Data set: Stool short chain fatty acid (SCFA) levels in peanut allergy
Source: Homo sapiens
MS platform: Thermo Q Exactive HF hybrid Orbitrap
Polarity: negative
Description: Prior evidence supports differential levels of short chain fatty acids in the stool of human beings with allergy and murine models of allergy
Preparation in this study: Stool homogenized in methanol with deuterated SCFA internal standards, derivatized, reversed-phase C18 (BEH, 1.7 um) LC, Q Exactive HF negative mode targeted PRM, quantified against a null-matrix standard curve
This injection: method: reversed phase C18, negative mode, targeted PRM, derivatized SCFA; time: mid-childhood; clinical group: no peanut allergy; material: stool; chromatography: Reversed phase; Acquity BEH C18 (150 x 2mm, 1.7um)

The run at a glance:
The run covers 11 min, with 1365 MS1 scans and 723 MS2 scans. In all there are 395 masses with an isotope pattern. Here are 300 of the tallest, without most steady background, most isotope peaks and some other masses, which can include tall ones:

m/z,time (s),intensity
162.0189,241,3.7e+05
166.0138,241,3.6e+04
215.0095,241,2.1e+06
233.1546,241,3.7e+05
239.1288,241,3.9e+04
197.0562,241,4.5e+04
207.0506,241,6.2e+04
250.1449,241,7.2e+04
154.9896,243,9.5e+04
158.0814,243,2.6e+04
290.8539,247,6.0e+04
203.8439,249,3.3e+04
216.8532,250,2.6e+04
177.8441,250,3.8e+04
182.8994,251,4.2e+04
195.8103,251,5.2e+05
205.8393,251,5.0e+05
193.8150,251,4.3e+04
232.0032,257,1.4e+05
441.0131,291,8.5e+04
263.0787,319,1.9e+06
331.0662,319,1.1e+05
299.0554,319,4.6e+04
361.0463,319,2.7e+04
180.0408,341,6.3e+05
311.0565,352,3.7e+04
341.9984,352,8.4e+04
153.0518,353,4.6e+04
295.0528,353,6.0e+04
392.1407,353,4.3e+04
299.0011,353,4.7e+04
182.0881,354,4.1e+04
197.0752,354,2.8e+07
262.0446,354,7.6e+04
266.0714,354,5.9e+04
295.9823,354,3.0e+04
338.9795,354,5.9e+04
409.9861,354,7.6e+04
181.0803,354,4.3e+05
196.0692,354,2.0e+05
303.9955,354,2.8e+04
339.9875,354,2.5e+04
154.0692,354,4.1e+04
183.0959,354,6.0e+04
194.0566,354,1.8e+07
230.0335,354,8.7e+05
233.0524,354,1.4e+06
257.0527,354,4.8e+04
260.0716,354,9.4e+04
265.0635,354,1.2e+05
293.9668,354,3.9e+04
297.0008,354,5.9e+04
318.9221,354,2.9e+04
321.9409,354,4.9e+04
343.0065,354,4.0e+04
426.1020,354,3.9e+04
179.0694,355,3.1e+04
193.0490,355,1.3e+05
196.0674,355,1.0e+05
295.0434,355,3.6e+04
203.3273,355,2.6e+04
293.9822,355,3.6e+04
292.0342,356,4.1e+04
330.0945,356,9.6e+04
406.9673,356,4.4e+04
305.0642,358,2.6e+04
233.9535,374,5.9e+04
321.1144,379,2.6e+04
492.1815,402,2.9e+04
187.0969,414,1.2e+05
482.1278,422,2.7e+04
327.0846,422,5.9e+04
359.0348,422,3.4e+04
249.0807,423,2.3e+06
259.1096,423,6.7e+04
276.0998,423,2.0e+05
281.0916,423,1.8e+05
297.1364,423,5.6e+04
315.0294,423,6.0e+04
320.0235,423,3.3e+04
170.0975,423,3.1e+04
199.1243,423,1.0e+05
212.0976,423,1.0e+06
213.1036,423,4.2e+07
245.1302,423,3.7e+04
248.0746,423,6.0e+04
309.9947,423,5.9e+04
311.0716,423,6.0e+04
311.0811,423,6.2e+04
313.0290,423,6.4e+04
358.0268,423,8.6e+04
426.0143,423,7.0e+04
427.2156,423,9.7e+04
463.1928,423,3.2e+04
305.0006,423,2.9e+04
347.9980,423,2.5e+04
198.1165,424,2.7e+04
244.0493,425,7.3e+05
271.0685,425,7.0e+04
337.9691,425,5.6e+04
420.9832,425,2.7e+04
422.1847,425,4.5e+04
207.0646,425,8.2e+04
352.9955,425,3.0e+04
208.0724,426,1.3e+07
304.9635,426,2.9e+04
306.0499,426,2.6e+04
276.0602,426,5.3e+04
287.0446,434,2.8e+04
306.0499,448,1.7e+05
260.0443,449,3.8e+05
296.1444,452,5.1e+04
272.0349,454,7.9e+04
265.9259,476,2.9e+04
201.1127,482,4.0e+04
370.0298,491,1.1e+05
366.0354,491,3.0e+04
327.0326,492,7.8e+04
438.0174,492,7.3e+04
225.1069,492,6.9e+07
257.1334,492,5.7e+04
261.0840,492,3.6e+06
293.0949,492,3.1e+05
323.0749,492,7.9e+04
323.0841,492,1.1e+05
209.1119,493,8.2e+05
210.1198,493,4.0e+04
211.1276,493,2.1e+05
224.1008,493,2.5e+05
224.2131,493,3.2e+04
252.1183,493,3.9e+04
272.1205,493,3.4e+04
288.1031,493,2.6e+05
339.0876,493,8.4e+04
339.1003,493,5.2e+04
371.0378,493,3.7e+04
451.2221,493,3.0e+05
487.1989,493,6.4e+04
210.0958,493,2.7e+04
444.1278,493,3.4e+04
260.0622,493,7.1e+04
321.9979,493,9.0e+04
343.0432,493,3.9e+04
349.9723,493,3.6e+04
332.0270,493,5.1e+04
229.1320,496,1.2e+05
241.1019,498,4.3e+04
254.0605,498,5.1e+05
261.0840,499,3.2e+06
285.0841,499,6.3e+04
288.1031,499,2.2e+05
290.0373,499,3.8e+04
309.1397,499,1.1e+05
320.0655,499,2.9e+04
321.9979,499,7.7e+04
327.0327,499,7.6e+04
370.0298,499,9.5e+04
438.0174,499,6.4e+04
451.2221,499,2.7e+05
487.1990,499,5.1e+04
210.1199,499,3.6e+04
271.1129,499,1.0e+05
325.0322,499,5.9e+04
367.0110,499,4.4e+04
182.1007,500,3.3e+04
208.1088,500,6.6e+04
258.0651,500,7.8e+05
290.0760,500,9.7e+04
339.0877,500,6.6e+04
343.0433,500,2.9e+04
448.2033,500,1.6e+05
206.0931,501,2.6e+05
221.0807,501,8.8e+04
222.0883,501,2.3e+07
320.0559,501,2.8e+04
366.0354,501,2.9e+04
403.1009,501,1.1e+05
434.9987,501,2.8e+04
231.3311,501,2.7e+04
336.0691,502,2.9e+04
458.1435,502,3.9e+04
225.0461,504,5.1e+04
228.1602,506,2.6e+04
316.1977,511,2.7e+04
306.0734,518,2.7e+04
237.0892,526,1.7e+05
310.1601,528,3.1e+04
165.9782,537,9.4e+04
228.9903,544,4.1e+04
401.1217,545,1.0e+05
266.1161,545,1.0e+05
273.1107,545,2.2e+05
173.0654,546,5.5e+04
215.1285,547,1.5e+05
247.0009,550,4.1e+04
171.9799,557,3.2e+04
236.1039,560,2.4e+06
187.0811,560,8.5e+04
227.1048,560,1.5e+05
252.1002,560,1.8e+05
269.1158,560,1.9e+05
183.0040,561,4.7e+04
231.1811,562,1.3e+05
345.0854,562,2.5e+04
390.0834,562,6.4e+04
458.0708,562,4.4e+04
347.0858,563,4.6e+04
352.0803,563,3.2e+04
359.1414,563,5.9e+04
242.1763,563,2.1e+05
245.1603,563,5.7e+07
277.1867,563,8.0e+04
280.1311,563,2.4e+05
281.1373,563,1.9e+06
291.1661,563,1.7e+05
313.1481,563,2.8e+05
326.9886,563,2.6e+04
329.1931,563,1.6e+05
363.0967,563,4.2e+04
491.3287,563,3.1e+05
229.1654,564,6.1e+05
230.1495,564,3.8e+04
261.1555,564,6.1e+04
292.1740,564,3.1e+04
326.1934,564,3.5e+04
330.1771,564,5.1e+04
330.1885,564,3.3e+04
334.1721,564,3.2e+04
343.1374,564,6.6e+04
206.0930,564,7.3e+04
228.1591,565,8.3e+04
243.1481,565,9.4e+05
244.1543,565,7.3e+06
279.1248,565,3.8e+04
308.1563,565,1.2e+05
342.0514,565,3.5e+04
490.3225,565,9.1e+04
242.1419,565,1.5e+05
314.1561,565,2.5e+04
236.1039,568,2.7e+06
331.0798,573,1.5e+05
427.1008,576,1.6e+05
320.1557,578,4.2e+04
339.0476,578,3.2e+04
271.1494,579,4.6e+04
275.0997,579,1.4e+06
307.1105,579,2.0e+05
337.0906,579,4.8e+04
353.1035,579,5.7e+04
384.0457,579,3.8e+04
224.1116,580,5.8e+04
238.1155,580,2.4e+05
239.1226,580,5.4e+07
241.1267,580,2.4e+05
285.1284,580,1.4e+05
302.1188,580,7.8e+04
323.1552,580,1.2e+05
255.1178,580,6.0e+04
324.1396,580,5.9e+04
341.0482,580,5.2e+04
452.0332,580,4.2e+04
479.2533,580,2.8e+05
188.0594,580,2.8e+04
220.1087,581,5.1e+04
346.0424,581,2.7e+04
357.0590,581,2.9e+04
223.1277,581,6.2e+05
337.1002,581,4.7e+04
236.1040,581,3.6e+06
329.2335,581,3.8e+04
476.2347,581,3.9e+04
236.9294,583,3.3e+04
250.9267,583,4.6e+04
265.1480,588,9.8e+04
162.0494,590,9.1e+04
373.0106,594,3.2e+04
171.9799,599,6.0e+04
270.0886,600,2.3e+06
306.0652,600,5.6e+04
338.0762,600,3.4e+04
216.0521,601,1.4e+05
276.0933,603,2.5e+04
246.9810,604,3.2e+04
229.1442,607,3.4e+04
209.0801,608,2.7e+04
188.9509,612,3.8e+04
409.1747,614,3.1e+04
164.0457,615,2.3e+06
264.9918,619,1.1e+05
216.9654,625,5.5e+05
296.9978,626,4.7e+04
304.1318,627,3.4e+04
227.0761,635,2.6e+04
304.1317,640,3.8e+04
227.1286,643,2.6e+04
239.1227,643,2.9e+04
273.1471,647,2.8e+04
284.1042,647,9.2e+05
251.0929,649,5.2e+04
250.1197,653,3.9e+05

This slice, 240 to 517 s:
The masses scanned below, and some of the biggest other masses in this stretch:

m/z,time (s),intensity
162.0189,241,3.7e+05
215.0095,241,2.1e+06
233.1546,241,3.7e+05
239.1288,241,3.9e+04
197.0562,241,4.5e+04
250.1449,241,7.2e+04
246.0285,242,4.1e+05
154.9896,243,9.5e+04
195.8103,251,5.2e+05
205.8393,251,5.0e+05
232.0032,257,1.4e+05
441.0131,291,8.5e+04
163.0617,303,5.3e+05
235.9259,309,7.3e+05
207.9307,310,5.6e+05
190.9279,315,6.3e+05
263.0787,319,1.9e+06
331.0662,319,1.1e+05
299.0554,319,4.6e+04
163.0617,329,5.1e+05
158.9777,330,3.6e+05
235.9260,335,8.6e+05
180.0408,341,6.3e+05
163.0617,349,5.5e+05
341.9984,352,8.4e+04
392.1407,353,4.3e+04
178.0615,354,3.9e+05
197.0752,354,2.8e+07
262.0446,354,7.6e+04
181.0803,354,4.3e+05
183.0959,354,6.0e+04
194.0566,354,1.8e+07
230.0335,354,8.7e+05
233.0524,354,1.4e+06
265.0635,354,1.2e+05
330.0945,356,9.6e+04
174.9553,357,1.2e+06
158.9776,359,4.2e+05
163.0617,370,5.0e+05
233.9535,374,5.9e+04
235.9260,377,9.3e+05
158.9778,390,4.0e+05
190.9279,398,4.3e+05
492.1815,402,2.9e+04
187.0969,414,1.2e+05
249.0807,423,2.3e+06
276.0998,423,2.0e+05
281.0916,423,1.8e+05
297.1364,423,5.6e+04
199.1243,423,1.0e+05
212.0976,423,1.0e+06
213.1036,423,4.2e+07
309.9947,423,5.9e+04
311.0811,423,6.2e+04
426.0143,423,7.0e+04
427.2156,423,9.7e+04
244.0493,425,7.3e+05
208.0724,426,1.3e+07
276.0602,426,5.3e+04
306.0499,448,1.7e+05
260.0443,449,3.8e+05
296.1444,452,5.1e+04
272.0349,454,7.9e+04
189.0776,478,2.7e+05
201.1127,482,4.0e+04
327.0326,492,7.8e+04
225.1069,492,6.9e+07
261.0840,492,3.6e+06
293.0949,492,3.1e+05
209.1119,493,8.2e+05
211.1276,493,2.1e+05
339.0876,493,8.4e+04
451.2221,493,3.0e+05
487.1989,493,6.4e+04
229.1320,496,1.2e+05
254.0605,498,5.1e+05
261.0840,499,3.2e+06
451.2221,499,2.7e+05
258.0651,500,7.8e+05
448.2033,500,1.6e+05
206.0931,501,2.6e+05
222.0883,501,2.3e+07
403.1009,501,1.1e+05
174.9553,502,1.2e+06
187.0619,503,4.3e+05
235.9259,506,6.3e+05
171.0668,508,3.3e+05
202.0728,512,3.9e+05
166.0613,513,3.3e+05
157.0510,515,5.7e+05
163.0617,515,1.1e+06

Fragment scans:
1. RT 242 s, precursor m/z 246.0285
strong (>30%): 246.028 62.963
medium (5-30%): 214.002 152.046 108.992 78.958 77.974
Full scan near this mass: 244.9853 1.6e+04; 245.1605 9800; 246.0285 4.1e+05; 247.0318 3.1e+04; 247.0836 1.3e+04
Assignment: Reads as inorganic or metal-containing ion. (p = 0.80)

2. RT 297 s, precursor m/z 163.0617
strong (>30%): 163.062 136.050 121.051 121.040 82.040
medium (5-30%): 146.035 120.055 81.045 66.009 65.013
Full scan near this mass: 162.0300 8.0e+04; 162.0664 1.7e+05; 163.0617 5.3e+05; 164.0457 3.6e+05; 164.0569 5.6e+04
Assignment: Best ion formula, uncertain: C7H7N4O-. This spectrum alone may not be enough to confirm it. (p = 0.69).
Assigned peaks:
65.013 C3HN2- (C4H6N2O lost)
81.045 C4H5N2- (C3H2N2O lost)
82.040 C3H4N3- (C4H3NO lost)
120.055 C6H6N3- (HNCO lost)
121.040 C6H5N2O- (CH2N2 lost)
121.051 C5H5N4- (C2H2O lost)
136.050 C6H6N3O- (HCN lost)
146.035 C7H4N3O- (NH3 lost)
163.062 C7H7N4O- (precursor)

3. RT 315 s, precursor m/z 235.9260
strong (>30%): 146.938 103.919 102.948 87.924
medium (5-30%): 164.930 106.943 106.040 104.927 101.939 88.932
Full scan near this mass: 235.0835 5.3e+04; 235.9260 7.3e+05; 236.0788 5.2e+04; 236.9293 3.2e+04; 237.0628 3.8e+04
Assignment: Reads as inorganic or metal-containing ion. (p = 0.80)

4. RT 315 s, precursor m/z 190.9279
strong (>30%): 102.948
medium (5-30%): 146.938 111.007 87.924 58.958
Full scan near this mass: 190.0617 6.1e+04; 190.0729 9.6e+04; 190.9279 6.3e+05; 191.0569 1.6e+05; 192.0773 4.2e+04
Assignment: Reads as inorganic or metal-containing ion. (p = 0.80)

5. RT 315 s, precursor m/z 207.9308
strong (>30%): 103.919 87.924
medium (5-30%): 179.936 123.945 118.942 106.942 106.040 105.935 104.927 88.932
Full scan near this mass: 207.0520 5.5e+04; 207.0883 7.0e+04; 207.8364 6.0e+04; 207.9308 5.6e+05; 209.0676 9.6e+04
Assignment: Reads as inorganic or metal-containing ion. (p = 0.80)

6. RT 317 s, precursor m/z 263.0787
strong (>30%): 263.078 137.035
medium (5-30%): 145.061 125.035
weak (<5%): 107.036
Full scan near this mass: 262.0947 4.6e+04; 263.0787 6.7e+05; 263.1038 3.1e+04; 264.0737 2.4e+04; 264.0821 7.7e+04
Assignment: Best ion formula, uncertain: C11H11N4O4-. (p = 0.85).
Assigned peaks:
107.036 C4H3N4- (C7H8O4 lost)
125.035 C5H5N2O2- (C6H6N2O2 lost)
137.035 C6H5N2O2- (C5H6N2O2 lost)
263.078 C11H11N4O4- (precursor)

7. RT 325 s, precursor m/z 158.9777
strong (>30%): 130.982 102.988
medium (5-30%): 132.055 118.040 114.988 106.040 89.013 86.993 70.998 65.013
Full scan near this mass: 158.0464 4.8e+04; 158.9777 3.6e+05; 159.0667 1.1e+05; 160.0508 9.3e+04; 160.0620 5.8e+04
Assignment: Reads as magnesium adduct ion (MgC2N4O2Na-). (p = 0.54)

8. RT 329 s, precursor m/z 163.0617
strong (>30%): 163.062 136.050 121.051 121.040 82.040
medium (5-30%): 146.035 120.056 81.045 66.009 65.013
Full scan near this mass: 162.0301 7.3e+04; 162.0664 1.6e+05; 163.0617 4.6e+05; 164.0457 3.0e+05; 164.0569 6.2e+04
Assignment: Best ion formula, uncertain: C7H7N4O-. This spectrum alone may not be enough to confirm it. (p = 0.65).
Assigned peaks:
65.013 C3HN2- (C4H6N2O lost)
81.045 C4H5N2- (C3H2N2O lost)
82.040 C3H4N3- (C4H3NO lost)
120.056 C6H6N3- (HNCO lost)
121.040 C6H5N2O- (CH2N2 lost)
121.051 C5H5N4- (C2H2O lost)
136.050 C6H6N3O- (HCN lost)
146.035 C7H4N3O- (NH3 lost)
163.062 C7H7N4O- (precursor)

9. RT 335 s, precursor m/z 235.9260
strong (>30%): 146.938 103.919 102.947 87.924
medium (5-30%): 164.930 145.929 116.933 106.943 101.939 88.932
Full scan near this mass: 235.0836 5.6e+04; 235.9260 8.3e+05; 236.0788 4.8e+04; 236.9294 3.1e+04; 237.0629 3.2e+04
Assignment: Reads as inorganic or metal-containing ion. (p = 0.80)

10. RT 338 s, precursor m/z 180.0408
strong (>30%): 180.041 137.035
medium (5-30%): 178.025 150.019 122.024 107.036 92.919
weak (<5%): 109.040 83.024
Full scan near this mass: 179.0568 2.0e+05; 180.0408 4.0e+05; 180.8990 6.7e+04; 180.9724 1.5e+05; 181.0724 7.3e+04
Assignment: Likely formula C7H7N3O3 ([M-H]-, ion C7H6N3O3-). (p = 0.76). Class: Benzene and substituted derivatives.
Assigned peaks:
83.024 C3H3N2O- (C4H3NO2 lost)
109.040 C5H5N2O- (C2HNO2 lost)
122.024 C6H4NO2- (CH2N2O lost)
137.035 C6H5N2O2- (HNCO lost)
180.041 C7H6N3O3- (precursor)
Structure candidates for C7H7N3O3 [M-H]-, most likely first:
N-(4-nitroanilino)formamide, O=CNNc1ccc([N+](=O)[O-])cc1, p=0.23
2-hydrazinyl-5-nitrobenzaldehyde, NNc1ccc([N+](=O)[O-])cc1C=O, p=0.05
something else, p=0.72

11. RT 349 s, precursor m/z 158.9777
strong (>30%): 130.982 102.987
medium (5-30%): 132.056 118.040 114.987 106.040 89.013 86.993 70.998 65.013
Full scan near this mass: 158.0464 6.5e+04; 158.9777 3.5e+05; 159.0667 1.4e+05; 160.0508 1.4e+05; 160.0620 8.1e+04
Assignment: Reads as magnesium adduct ion (MgC2N4O2Na-). (p = 0.54)

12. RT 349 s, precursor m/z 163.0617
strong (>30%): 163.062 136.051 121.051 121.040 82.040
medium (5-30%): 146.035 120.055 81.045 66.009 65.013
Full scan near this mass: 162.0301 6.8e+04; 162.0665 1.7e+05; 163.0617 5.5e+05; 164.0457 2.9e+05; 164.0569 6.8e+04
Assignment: Best ion formula, uncertain: C7H7N4O-. This spectrum alone may not be enough to confirm it. (p = 0.57).
Assigned peaks:
65.013 C3HN2- (C4H6N2O lost)
81.045 C4H5N2- (C3H2N2O lost)
82.040 C3H4N3- (C4H3NO lost)
120.055 C6H6N3- (HNCO lost)
121.040 C6H5N2O- (CH2N2 lost)
121.051 C5H5N4- (C2H2O lost)
136.051 C6H6N3O- (HCN lost)
146.035 C7H4N3O- (NH3 lost)
163.062 C7H7N4O- (precursor)

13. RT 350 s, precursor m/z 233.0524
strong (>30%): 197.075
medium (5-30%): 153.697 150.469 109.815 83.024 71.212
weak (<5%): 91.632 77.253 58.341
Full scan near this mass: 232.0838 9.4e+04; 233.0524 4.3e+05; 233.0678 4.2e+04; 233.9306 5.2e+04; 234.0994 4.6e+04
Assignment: Best ion formula, uncertain: C9H14ClN2OS-. This scan alone may not settle the call. (p = 0.82).
Assigned peaks:
83.024 C3H3N2O- (C6H11ClS lost)
197.075 C9H13N2OS- (HCl lost)

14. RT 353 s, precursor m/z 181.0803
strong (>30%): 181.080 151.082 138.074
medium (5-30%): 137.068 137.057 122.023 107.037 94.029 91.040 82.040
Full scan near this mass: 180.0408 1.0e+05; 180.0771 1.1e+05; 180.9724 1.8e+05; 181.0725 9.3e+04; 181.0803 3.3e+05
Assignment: Mass differences fit HNCO to 138.074. Formula: undetermined. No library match. The spectrum may be mixed.

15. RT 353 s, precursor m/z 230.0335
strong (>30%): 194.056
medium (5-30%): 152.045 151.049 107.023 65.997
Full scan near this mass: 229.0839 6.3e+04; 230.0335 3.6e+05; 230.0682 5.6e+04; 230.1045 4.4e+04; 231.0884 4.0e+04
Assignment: Likely formula C8H10ClN3O3 ([M-H]-, ion C8H9ClN3O3-). This scan alone may not settle the call. (p = 0.84).
Assigned peaks:
152.045 C6H6N3O2- (C2H3ClO lost)
194.056 C8H8N3O3- (HCl lost)

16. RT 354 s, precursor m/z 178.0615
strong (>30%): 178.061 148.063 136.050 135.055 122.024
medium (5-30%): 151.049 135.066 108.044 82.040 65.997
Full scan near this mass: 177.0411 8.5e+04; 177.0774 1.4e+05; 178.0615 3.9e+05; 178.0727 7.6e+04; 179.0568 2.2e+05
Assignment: Mass differences fit HCN to 151.049, C2H2O to 136.050, HNCO to 135.055. By mass alone: 148.063 C6H6N5-, 135.055 C7H7N2O-. Formula: undetermined. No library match.

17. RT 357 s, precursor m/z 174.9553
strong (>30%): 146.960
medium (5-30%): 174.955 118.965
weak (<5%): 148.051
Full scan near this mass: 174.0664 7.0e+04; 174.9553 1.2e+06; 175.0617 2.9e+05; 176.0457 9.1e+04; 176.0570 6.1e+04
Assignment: Reads as inorganic or metal-containing ion. This scan alone may not settle the call. (p = 0.78)

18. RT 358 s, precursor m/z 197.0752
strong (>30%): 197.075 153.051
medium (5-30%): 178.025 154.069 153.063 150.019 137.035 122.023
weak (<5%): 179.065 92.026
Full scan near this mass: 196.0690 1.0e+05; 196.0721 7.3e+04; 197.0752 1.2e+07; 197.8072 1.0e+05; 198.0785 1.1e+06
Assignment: Comes out with scan 13, and together they fit one molecule, C9H14N2OS, as [M+Cl]- there and [M-H]- here. Going by this scan only: Mass differences fit H2O to 179.065, HNCO to 154.069. Formula: undetermined. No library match.

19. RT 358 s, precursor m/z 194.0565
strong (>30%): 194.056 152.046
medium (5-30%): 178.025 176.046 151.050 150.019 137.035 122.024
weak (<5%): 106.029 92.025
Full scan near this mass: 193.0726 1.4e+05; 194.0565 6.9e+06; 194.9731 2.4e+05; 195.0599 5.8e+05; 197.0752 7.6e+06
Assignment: Tentatively N'-(4-nitrophenyl)acetohydrazide, CC(=O)NNc1ccc([N+](=O)[O-])cc1 or a related isomer (C8H9N3O3, [M-H]-). (p = 0.51).
Assigned peaks:
92.025 C4H2N3- (C4H6O3 lost)
106.029 C6H4NO- (C2H4N2O2 lost)
122.024 C6H4NO2- (C2H4N2O lost)
137.035 C6H5N2O2- (C2H3NO lost)
150.019 C7H4NO3- (CH4N2 lost)
151.050 C7H7N2O2- (HNCO lost)
152.046 C6H6N3O2- (C2H2O lost)
176.046 C8H6N3O2- (H2O lost)
178.025 C7H4N3O3- (CH4 lost)
194.056 C8H8N3O3- (precursor)
Structure candidates for C8H9N3O3 [M-H]-, most likely first:
N'-(4-nitrophenyl)acetohydrazide, CC(=O)NNc1ccc([N+](=O)[O-])cc1, p=0.33
something else, p=0.67

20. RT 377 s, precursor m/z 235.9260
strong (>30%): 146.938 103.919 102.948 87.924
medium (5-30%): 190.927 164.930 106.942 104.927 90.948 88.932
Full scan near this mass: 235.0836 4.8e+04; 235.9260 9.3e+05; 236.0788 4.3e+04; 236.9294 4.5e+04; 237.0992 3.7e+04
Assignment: Reads as inorganic or metal-containing ion. (p = 0.80)

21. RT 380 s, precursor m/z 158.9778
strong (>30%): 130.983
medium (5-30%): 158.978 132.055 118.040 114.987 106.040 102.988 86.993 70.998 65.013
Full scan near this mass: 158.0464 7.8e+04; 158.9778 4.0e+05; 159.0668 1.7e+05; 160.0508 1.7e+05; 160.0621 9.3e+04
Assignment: Reads as magnesium adduct ion (MgC2N4O2Na-). (p = 0.54)

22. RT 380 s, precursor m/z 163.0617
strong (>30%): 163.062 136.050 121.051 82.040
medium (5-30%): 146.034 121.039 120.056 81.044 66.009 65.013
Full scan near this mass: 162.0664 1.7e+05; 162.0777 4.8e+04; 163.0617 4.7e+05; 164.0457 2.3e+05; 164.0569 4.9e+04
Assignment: Best ion formula, uncertain: C7H7N4O-. This spectrum alone may not be enough to confirm it. (p = 0.63).
Assigned peaks:
65.013 C3HN2- (C4H6N2O lost)
82.040 C3H4N3- (C4H3NO lost)
120.056 C6H6N3- (HNCO lost)
121.039 C6H5N2O- (CH2N2 lost)
121.051 C5H5N4- (C2H2O lost)
136.050 C6H6N3O- (HCN lost)
146.034 C7H4N3O- (NH3 lost)
163.062 C7H7N4O- (precursor)

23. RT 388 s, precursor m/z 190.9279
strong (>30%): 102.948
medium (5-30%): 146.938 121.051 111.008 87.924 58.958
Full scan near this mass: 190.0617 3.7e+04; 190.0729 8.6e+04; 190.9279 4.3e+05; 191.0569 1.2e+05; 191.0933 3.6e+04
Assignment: Reads as inorganic or metal-containing ion. (p = 0.80)

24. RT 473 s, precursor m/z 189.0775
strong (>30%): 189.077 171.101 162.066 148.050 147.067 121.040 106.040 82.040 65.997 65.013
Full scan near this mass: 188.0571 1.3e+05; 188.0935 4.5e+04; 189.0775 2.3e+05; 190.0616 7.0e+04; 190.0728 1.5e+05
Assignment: Mass differences fit HCN to 162.066, C2H2O to 147.067. By mass alone: 162.066 C8H8N3O-, 147.067 C7H7N4-, 121.040 C6H5N2O-, 106.040 C5H4N3-. Formula: undetermined. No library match.

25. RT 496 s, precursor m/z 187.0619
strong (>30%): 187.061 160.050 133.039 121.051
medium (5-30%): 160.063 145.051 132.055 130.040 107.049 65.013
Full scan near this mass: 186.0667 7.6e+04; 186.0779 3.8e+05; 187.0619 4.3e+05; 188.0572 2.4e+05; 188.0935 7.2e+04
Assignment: Mass differences fit HCN to 160.050, C2H2O to 145.051. By mass alone: 145.051 C6H9O4-, 121.051 C4H9O4-. Formula: undetermined. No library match.

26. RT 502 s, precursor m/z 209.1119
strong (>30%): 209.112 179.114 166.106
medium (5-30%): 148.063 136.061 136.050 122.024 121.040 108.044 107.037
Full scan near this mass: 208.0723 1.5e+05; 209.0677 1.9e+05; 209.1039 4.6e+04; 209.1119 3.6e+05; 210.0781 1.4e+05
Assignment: Mass differences fit HNCO to 166.106. Formula: undetermined. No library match.

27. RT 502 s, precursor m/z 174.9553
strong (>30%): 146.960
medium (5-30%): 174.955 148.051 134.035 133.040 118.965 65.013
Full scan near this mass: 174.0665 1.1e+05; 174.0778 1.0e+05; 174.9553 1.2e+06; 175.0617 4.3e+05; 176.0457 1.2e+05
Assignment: Reads as calcium adduct ion (CaC3H3O6-). This scan alone may not settle the call. (p = 0.86)

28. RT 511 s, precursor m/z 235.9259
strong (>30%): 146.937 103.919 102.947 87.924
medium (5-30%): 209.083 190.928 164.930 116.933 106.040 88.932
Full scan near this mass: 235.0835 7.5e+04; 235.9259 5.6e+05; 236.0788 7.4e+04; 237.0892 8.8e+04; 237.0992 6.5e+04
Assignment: Reads as inorganic or metal-containing ion. (p = 0.80)

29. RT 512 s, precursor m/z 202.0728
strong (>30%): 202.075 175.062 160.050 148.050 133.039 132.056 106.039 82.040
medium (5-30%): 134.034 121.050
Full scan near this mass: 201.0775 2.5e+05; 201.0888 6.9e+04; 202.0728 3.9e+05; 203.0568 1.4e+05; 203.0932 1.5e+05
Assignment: Mass differences fit HCN to 175.062. By mass alone: 121.050 C4H9O4-. Formula: undetermined. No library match.

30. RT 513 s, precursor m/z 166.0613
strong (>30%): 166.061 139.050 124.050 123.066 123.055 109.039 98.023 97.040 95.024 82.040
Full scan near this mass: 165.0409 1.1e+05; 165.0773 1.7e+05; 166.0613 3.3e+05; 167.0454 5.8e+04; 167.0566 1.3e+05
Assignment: Best ion formula, uncertain: C7H8N3O2-. This scan alone may not settle the call.

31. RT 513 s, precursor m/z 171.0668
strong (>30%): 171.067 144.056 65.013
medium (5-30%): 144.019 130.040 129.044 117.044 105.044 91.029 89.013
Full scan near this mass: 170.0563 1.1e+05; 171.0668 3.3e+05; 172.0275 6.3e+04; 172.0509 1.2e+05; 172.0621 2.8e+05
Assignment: Best ion formula, uncertain: C9H7N4-. Another ion of the same compound would help confirm this.

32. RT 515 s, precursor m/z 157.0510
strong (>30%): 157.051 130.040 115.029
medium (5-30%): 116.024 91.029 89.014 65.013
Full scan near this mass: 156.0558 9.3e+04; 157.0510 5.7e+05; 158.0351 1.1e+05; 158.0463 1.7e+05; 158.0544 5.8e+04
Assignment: Likely formula C8H6N4 ([M-H]-, ion C8H5N4-). (p = 0.86).
Assigned peaks:
65.013 C3HN2- (C5H4N2 lost)
91.029 C5H3N2- (C3H2N2 lost)
130.040 C7H4N3- (HCN lost)
157.051 C8H5N4- (precursor)

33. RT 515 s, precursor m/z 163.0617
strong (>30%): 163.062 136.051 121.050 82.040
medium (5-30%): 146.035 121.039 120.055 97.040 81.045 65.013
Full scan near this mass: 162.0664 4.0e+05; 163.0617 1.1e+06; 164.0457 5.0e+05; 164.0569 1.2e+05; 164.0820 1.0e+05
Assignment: Best ion formula, uncertain: C7H7N4O-. This spectrum alone may not be enough to confirm it. (p = 0.68).
Assigned peaks:
65.013 C3HN2- (C4H6N2O lost)
81.045 C4H5N2- (C3H2N2O lost)
82.040 C3H4N3- (C4H3NO lost)
97.040 C4H5N2O- (C3H2N2 lost)
121.039 C6H5N2O- (CH2N2 lost)
136.051 C6H6N3O- (HCN lost)
146.035 C7H4N3O- (NH3 lost)
163.062 C7H7N4O- (precursor)

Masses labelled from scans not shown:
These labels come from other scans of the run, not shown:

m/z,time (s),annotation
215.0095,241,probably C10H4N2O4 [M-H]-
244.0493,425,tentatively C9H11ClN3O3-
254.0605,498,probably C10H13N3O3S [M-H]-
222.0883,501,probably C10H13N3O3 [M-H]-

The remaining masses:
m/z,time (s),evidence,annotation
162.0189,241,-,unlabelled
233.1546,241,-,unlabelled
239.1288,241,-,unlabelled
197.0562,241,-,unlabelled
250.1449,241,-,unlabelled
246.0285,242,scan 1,probably an inorganic or metal-containing ion
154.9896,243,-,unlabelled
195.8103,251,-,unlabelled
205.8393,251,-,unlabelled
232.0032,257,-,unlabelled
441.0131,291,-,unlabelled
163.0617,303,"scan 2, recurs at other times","tentatively C7H7N4O- (perhaps background, or a peak's tail)"
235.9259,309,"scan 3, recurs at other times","probably an inorganic or metal-containing ion (perhaps background, or a peak's tail)"
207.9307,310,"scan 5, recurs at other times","probably an inorganic or metal-containing ion (perhaps background, or a peak's tail)"
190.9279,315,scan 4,probably an inorganic or metal-containing ion
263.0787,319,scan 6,"tentatively C11H11N4O4-, which with 299.0554 and 331.0662 fits [M-H]- of C11H12N4O4"
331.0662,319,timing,probably [M-H+HCOONa]- of the molecule that gives 263.0787 (tentatively C11H12N4O4)
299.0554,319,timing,probably [M+Cl]- of the molecule that gives 263.0787 (tentatively C11H12N4O4)
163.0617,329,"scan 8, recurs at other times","tentatively C7H7N4O- (perhaps background, or a peak's tail)"
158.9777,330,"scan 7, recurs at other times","probably a magnesium adduct ion (perhaps background, or a peak's tail)"
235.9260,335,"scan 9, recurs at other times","probably an inorganic or metal-containing ion (perhaps background, or a peak's tail)"
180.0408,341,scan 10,probably C7H7N3O3 [M-H]-
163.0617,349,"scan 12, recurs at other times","tentatively C7H7N4O- (perhaps background, or a peak's tail)"
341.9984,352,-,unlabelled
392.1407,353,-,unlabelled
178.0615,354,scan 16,unlabelled
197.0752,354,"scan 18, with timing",probably [M-H]- of the molecule that gives 233.0524 (tentatively C9H14N2OS)
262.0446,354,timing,probably [M-H+HCOONa]- of the molecule that gives 194.0566 (tentatively N'-(4-nitrophenyl)acetohydrazide or an isomer)
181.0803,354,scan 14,unlabelled
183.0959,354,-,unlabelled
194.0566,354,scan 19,"tentatively N'-(4-nitrophenyl)acetohydrazide or an isomer, C8H9N3O3 [M-H]-"
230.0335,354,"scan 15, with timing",probably [M+Cl]- of the molecule that gives 194.0566 (tentatively N'-(4-nitrophenyl)acetohydrazide or an isomer)
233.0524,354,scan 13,"tentatively C9H14ClN2OS-, which with 197.0752 and 265.0635 fits [M+Cl]- of C9H14N2OS"
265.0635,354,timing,probably [M-H+HCOONa]- of the molecule that gives 233.0524 (tentatively C9H14N2OS)
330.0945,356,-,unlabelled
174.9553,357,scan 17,probably an inorganic or metal-containing ion
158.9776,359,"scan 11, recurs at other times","probably a magnesium adduct ion (perhaps background, or a peak's tail)"
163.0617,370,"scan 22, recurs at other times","tentatively C7H7N4O- (perhaps background, or a peak's tail)"
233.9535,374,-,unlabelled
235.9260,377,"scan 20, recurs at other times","probably an inorganic or metal-containing ion (perhaps background, or a peak's tail)"
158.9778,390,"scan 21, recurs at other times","probably a magnesium adduct ion (perhaps background, or a peak's tail)"
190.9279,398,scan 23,probably an inorganic or metal-containing ion
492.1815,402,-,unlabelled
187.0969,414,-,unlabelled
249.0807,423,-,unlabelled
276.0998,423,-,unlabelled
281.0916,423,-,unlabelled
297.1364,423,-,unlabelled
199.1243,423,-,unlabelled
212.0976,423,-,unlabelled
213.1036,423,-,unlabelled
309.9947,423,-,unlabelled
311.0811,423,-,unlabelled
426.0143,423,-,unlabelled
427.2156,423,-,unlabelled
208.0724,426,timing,probably [M-H]- of the molecule that gives 244.0493 (tentatively C9H11N3O3)
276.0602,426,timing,probably [M-H+HCOONa]- of the molecule that gives 244.0493 (tentatively C9H11N3O3)
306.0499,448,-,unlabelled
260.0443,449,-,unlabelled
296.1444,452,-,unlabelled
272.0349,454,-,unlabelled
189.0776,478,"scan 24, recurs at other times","unlabelled (perhaps background, or a peak's tail)"
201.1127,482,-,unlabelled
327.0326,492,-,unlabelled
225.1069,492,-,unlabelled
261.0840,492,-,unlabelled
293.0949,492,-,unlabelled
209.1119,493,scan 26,unlabelled
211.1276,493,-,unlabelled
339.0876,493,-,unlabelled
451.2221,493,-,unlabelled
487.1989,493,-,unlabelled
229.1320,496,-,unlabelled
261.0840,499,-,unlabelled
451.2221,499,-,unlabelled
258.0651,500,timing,probably [M+Cl]- of the molecule that gives 222.0883 (C10H13N3O3)
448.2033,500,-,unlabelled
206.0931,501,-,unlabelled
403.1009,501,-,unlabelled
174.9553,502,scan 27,probably a calcium adduct ion
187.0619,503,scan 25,unlabelled
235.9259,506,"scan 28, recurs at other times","probably an inorganic or metal-containing ion (perhaps background, or a peak's tail)"
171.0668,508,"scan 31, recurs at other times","tentatively C9H7N4- (perhaps background, or a peak's tail)"
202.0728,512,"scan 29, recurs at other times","unlabelled (perhaps background, or a peak's tail)"
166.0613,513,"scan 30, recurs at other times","tentatively C7H8N3O2- (perhaps background, or a peak's tail)"
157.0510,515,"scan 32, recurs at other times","probably C8H6N4 [M-H]- (perhaps background, or a peak's tail)"
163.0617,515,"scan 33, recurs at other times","tentatively C7H7N4O- (perhaps background, or a peak's tail)"

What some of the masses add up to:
- At 319 s, 3 masses probably come from one molecule, C11H12N4O4: 263.0787 [M-H]-, 299.0554 [M+Cl]- and 331.0662 [M-H+HCOONa]-.
- At 354 s, 3 masses probably come from one molecule, tentatively N'-(4-nitrophenyl)acetohydrazide or an isomer (C8H9N3O3): 194.0566 [M-H]-, 230.0335 [M+Cl]- and 262.0446 [M-H+HCOONa]-.
- At 354 s, 3 masses probably come from one molecule, C9H14N2OS: 233.0524 [M+Cl]-, 197.0752 [M-H]- and 265.0635 [M-H+HCOONa]-.
- At 425 s, 3 masses probably come from one molecule, C9H11N3O3: 244.0493 [M+Cl]-, 208.0724 [M-H]- and 276.0602 [M-H+HCOONa]-.
- At 501 s, 2 masses probably come from one molecule, C10H13N3O3: 222.0883 [M-H]- and 258.0651 [M+Cl]-.